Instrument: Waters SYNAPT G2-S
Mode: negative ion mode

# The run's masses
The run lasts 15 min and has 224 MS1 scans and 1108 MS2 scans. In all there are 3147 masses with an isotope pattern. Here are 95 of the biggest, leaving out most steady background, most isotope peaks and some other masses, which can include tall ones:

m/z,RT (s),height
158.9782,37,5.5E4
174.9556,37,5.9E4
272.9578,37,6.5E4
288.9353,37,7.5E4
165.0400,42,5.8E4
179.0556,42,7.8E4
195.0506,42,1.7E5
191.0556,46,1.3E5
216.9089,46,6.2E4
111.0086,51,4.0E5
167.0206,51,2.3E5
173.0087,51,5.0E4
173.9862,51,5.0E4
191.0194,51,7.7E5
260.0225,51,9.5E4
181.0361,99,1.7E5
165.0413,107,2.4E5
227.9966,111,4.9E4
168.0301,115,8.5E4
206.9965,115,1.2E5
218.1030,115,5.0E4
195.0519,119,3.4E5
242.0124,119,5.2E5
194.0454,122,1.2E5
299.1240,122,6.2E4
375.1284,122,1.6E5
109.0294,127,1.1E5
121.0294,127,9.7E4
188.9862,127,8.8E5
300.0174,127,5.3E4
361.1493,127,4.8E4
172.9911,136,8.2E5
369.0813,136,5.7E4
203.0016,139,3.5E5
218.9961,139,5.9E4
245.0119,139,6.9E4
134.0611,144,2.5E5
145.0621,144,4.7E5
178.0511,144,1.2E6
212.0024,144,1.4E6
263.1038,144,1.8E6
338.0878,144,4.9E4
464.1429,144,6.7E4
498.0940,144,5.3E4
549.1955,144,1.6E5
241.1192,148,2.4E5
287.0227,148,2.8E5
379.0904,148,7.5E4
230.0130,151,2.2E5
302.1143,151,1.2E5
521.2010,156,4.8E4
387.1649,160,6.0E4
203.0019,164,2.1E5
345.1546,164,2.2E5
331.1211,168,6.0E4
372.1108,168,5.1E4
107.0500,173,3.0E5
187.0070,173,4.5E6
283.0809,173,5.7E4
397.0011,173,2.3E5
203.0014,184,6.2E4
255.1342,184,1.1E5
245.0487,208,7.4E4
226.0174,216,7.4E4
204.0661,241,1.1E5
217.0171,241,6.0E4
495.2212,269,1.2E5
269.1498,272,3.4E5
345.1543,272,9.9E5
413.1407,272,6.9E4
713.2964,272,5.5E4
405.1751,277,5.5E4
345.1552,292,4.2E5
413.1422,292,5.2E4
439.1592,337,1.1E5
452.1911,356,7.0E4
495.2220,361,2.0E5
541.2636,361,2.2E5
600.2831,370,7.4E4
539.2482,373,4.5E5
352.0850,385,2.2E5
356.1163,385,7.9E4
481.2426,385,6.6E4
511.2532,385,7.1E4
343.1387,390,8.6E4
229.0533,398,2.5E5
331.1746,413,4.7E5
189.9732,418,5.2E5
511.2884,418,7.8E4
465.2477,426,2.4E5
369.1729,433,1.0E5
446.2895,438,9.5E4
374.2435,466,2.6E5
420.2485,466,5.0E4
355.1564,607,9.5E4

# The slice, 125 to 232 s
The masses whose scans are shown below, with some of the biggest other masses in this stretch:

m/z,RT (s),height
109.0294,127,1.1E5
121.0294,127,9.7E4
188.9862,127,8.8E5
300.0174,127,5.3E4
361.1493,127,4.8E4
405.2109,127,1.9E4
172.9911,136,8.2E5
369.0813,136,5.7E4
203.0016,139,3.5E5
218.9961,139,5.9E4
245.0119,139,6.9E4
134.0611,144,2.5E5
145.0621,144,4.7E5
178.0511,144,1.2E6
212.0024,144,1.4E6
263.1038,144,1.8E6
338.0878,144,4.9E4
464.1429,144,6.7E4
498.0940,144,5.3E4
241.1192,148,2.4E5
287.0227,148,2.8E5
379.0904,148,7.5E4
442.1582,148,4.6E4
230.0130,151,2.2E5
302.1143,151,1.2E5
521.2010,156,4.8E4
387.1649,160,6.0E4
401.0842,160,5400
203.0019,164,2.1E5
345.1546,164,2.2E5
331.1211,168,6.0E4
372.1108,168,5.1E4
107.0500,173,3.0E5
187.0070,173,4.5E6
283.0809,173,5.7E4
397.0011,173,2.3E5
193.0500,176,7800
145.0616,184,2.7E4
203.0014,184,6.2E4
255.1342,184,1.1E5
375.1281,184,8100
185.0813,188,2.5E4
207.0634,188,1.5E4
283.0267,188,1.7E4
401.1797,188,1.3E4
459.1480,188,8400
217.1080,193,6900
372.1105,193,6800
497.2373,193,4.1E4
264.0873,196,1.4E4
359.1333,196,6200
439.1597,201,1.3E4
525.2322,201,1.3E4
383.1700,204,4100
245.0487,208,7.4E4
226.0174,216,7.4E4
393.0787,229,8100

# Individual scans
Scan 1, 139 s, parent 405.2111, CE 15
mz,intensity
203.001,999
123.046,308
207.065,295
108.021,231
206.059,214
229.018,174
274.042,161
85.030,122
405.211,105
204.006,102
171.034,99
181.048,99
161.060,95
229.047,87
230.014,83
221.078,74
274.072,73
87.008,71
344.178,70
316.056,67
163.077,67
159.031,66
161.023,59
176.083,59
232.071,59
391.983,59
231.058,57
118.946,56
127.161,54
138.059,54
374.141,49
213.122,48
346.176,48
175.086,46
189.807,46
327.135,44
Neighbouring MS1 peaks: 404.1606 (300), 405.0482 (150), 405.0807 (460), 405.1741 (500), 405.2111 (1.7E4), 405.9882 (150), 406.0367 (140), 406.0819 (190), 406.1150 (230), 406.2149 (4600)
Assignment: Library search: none. No confident formula.

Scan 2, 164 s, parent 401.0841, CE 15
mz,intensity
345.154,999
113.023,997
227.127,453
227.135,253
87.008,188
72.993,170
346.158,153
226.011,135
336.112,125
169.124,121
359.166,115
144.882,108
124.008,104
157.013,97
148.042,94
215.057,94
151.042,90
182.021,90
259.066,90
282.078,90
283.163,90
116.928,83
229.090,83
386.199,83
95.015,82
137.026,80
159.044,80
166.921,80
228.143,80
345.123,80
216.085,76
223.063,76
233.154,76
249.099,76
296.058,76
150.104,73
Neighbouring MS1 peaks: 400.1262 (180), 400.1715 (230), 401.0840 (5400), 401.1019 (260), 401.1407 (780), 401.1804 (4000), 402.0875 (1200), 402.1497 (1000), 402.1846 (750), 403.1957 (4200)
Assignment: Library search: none. No confident formula. The spectrum may be mixed.

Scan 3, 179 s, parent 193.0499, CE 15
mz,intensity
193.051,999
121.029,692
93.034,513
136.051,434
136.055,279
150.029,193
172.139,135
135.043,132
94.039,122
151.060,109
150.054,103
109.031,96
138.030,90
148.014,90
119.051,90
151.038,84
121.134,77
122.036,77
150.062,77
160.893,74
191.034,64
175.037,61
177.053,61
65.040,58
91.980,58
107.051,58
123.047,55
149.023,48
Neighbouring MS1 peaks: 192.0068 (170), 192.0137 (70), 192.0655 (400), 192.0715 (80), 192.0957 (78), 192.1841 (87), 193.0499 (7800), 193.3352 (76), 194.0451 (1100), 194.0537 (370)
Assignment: C10H9O4-; most likely C10H10O4 as [M-H]-. No structure assigned.

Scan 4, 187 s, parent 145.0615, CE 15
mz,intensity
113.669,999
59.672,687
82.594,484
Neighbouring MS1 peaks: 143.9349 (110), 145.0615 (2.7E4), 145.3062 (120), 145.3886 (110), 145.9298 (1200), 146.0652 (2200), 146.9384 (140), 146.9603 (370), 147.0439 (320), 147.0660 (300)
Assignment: Best ion formula, uncertain: C5H9N2O3-. This scan alone may not settle the call. Much of the strong signal is not assigned to this ion.

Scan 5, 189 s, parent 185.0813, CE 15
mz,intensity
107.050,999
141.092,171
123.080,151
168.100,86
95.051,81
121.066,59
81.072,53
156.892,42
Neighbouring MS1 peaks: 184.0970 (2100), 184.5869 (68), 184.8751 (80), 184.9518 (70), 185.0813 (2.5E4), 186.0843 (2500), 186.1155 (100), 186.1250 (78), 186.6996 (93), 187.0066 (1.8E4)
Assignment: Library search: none. Candidate ion formulas, none certain: C9H13O4- 0.88. Top candidate: [M-H]- of C9H14O4. Under C9H13O4-: assigned product ions: 141.092 C8H13O2-, 123.080 C8H11O-, 121.066 C8H9O-, 107.050 C7H7O-, 95.051 C6H7O-, 81.072 C6H9-. Mass differences fit CO2 to 141.092.

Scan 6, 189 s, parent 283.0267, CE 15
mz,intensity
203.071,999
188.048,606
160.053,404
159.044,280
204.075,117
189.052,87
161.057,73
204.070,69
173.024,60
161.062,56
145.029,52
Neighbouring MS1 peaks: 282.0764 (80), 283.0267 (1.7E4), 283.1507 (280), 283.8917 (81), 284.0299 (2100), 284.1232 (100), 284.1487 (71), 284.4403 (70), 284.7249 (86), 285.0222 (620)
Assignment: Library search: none. Candidate ion formulas, none certain: C12H11O6S- 0.68. Top candidate: [M-H]- of C12H12O6S. Under C12H11O6S-: fragments: 203.071 C12H11O3-, 161.062 C10H9O2-, 159.044 C10H7O2-, 145.029 C9H5O2-. Mass differences fit SO3 to 203.071.

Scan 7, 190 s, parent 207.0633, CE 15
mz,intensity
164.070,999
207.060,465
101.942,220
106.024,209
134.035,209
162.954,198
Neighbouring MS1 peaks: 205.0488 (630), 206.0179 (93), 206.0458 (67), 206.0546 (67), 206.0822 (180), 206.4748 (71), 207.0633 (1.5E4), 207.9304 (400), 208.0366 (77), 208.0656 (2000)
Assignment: The ion is C9H12NaO4-. This ion alone may not settle the call. Much of the strong signal is not assigned to this ion.

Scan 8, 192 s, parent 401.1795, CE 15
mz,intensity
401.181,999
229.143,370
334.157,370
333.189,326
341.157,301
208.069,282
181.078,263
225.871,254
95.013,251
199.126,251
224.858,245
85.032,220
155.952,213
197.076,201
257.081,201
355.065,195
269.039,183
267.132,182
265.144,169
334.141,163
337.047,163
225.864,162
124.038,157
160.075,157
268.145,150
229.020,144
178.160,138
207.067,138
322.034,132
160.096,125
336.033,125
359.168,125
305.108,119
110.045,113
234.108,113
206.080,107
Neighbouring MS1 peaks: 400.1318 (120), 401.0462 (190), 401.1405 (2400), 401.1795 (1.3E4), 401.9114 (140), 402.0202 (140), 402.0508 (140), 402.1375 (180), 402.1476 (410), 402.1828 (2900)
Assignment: Best ion formula, uncertain: C19H29O9-. This scan alone may not settle the call. Much of the strong signal is not assigned to this ion.

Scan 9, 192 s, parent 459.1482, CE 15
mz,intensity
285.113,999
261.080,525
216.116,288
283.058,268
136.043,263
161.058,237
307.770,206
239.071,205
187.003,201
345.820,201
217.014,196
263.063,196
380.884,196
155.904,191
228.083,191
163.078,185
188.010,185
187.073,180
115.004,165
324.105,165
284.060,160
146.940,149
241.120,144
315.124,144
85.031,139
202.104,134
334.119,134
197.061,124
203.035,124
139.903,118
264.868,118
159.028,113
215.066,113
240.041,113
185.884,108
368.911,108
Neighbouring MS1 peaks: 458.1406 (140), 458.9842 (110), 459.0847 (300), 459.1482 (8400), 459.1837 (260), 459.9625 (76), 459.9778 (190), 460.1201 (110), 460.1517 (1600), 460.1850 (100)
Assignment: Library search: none. No confident formula.

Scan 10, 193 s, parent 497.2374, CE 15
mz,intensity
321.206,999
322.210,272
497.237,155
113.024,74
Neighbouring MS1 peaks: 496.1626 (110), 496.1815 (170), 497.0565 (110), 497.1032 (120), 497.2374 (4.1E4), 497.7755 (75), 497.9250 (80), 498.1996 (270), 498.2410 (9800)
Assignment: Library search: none. No confident formula. Mass differences fit C6H8O6 to 321.206.

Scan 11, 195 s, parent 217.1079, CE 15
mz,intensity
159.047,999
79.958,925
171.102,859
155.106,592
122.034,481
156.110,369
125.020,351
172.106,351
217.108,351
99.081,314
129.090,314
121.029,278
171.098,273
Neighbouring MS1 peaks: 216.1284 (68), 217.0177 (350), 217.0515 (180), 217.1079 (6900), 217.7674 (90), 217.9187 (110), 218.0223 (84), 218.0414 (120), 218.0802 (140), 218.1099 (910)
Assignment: The ion is C10H17O5-. This scan alone may not settle the call. Much of the strong signal is not assigned to this ion.

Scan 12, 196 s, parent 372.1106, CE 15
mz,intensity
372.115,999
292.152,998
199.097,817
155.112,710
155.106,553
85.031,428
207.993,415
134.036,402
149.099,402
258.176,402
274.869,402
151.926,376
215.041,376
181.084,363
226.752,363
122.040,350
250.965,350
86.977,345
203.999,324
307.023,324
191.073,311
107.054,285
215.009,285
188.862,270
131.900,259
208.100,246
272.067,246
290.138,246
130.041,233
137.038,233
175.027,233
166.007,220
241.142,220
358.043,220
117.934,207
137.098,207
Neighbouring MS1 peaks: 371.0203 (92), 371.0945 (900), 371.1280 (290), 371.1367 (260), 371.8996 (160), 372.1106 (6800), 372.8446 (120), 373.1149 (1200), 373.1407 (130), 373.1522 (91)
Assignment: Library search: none. No confident formula. Mass differences fit SO3 to 292.152.

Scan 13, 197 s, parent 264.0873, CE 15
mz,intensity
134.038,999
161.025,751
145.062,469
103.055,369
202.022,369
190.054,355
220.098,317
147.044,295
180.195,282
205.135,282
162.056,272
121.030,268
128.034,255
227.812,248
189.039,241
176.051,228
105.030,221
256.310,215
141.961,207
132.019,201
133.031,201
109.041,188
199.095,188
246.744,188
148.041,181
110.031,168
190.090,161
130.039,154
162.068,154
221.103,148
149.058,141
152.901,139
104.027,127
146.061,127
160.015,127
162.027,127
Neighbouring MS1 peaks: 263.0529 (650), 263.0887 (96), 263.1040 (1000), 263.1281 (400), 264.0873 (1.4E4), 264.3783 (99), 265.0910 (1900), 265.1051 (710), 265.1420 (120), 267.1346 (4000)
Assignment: Best ion formula, uncertain: C13H14NO5-. Much of the strong signal is not assigned to this ion.

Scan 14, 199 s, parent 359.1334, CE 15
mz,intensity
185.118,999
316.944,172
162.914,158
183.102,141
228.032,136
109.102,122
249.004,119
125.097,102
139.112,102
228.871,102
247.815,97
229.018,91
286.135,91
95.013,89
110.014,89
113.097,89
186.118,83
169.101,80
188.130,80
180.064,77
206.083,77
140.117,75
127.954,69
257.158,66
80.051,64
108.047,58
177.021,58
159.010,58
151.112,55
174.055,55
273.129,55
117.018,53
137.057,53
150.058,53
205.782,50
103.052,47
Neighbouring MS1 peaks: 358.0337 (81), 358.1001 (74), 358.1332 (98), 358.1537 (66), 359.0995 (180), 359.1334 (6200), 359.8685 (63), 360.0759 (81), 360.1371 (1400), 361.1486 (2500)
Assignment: Best ion formula, uncertain: C16H23O9-. This scan alone may not settle the call. Estimated probability 0.79.
Peak formulas, by exact mass:
- 185.118: C10H17O3-
- 183.102: C10H15O3-
- 177.021: C9H5O4-
- 169.101: C13H13-
- 151.112: C10H15O-
- 139.112: C9H15O-
- 125.097: C8H13O-
- 113.097: C7H13O-
- 109.102: C8H13-
- 95.013: C5H3O2-

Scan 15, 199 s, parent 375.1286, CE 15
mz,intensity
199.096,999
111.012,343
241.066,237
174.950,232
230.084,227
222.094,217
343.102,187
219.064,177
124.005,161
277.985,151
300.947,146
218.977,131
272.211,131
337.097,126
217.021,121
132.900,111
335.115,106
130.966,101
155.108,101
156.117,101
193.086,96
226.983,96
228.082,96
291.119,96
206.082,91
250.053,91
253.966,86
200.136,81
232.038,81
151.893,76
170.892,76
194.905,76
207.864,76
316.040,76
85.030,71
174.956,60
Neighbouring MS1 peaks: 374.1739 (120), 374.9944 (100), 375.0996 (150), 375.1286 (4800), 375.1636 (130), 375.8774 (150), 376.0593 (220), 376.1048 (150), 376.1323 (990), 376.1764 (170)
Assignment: Best ion formula, uncertain: C16H23O10-. This scan alone may not settle the call. Much of the strong signal is not assigned to this ion.

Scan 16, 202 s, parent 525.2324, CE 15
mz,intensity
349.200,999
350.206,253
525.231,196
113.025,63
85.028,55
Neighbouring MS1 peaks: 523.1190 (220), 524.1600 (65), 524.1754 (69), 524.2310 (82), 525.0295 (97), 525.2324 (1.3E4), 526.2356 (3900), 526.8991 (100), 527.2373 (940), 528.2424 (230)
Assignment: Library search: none. No confident formula. Mass differences fit C6H8O6 to 349.200.

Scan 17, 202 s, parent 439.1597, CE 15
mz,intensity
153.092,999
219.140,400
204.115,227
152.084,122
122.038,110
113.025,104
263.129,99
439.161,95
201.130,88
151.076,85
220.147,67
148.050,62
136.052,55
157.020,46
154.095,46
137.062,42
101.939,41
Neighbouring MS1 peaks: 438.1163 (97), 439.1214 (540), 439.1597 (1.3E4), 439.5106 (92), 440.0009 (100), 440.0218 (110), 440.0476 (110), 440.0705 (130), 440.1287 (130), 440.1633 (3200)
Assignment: C21H27O10-; most likely C21H28O10 as [M-H]-. No structure assigned. Estimated probability 0.86.
Possible structures for C21H28O10 [M-H]- (probability):
- CC(C=CC1(O)C(C)=CC(=O)CC1(C)C)=CC(=O)OC1OC(C(=O)O)C(O)C(O)C1O (in silico), p=0.15
- something else, p=0.85
Peak formulas, by exact mass:
- 439.161: C21H27O10- (precursor)
- 263.129: C15H19O4-
- 219.140: C14H19O2-
- 201.130: C14H17O-
- 153.092: C9H13O2-
- 151.076: C9H11O2-
- 137.062: C8H9O2-
- 113.025: C5H5O3-

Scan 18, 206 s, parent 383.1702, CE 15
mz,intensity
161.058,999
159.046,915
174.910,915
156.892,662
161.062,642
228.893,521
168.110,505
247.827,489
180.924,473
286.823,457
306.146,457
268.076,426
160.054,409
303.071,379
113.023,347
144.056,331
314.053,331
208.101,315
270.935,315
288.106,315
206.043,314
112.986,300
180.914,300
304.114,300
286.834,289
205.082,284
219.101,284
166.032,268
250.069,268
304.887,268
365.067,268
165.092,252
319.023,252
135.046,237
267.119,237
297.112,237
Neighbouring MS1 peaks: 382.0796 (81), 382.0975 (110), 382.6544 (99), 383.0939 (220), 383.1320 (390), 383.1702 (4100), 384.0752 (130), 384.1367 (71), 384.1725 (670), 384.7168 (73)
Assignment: Best ion formula, uncertain: C19H27O8-. Much of the strong signal is not assigned to this ion.

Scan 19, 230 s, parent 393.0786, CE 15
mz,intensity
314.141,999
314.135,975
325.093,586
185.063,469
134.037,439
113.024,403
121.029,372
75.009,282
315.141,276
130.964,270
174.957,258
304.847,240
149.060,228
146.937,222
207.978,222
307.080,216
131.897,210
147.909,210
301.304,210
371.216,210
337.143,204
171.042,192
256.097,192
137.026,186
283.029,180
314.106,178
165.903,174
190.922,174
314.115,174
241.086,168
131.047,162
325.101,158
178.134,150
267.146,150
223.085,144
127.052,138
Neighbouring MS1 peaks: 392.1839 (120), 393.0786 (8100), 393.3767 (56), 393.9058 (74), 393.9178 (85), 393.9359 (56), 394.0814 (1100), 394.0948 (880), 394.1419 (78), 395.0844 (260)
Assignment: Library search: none. No confident formula. Mass differences fit C3H2O3 to 307.080.

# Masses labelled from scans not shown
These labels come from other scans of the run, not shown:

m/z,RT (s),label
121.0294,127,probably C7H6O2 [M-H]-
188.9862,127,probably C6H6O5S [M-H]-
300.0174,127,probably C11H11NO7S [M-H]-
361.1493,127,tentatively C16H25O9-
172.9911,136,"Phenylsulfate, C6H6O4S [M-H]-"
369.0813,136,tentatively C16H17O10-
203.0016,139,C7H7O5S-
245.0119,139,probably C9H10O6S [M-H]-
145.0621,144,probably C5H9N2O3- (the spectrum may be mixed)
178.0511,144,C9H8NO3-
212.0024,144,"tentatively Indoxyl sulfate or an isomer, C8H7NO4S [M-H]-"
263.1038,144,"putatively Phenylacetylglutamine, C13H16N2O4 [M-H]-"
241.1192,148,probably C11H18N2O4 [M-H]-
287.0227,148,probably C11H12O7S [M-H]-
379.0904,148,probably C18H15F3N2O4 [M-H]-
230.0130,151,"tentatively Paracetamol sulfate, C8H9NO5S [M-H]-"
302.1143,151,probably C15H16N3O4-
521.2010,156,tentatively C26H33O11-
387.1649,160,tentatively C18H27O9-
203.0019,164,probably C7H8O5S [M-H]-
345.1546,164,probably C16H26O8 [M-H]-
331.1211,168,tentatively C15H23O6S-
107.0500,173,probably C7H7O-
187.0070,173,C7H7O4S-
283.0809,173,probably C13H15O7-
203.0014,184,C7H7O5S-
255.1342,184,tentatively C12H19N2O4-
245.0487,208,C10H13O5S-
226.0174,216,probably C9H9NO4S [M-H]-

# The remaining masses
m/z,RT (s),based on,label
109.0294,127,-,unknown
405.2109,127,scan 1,unknown
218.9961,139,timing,probably [M+HCOO]- of the molecule that gives 172.9911 (Phenylsulfate)
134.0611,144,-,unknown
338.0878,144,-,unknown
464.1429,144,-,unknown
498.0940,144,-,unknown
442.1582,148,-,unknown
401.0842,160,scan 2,unknown
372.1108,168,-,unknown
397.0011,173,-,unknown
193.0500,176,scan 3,probably C10H10O4 [M-H]-
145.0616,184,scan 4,tentatively C5H9N2O3- (the spectrum may be mixed)
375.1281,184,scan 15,tentatively C16H23O10- (the spectrum may be mixed)
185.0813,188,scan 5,unknown
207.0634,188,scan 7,probably C9H12NaO4- (the spectrum may be mixed)
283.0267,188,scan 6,unknown
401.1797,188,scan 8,tentatively C19H29O9- (the spectrum may be mixed)
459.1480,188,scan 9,unknown
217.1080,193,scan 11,probably C10H17O5- (the spectrum may be mixed)
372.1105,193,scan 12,unknown
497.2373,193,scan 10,unknown
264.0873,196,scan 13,tentatively C13H14NO5- (the spectrum may be mixed)
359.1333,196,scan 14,tentatively C16H23O9-
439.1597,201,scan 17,probably C21H28O10 [M-H]-
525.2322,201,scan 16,unknown
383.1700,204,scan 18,tentatively C19H27O8- (the spectrum may be mixed)
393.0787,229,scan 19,unknown

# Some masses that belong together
- At 136 s, 2 masses probably come from one molecule, Phenylsulfate (C6H6O4S): 172.9911 [M-H]- and 218.9961 [M+HCOO]-.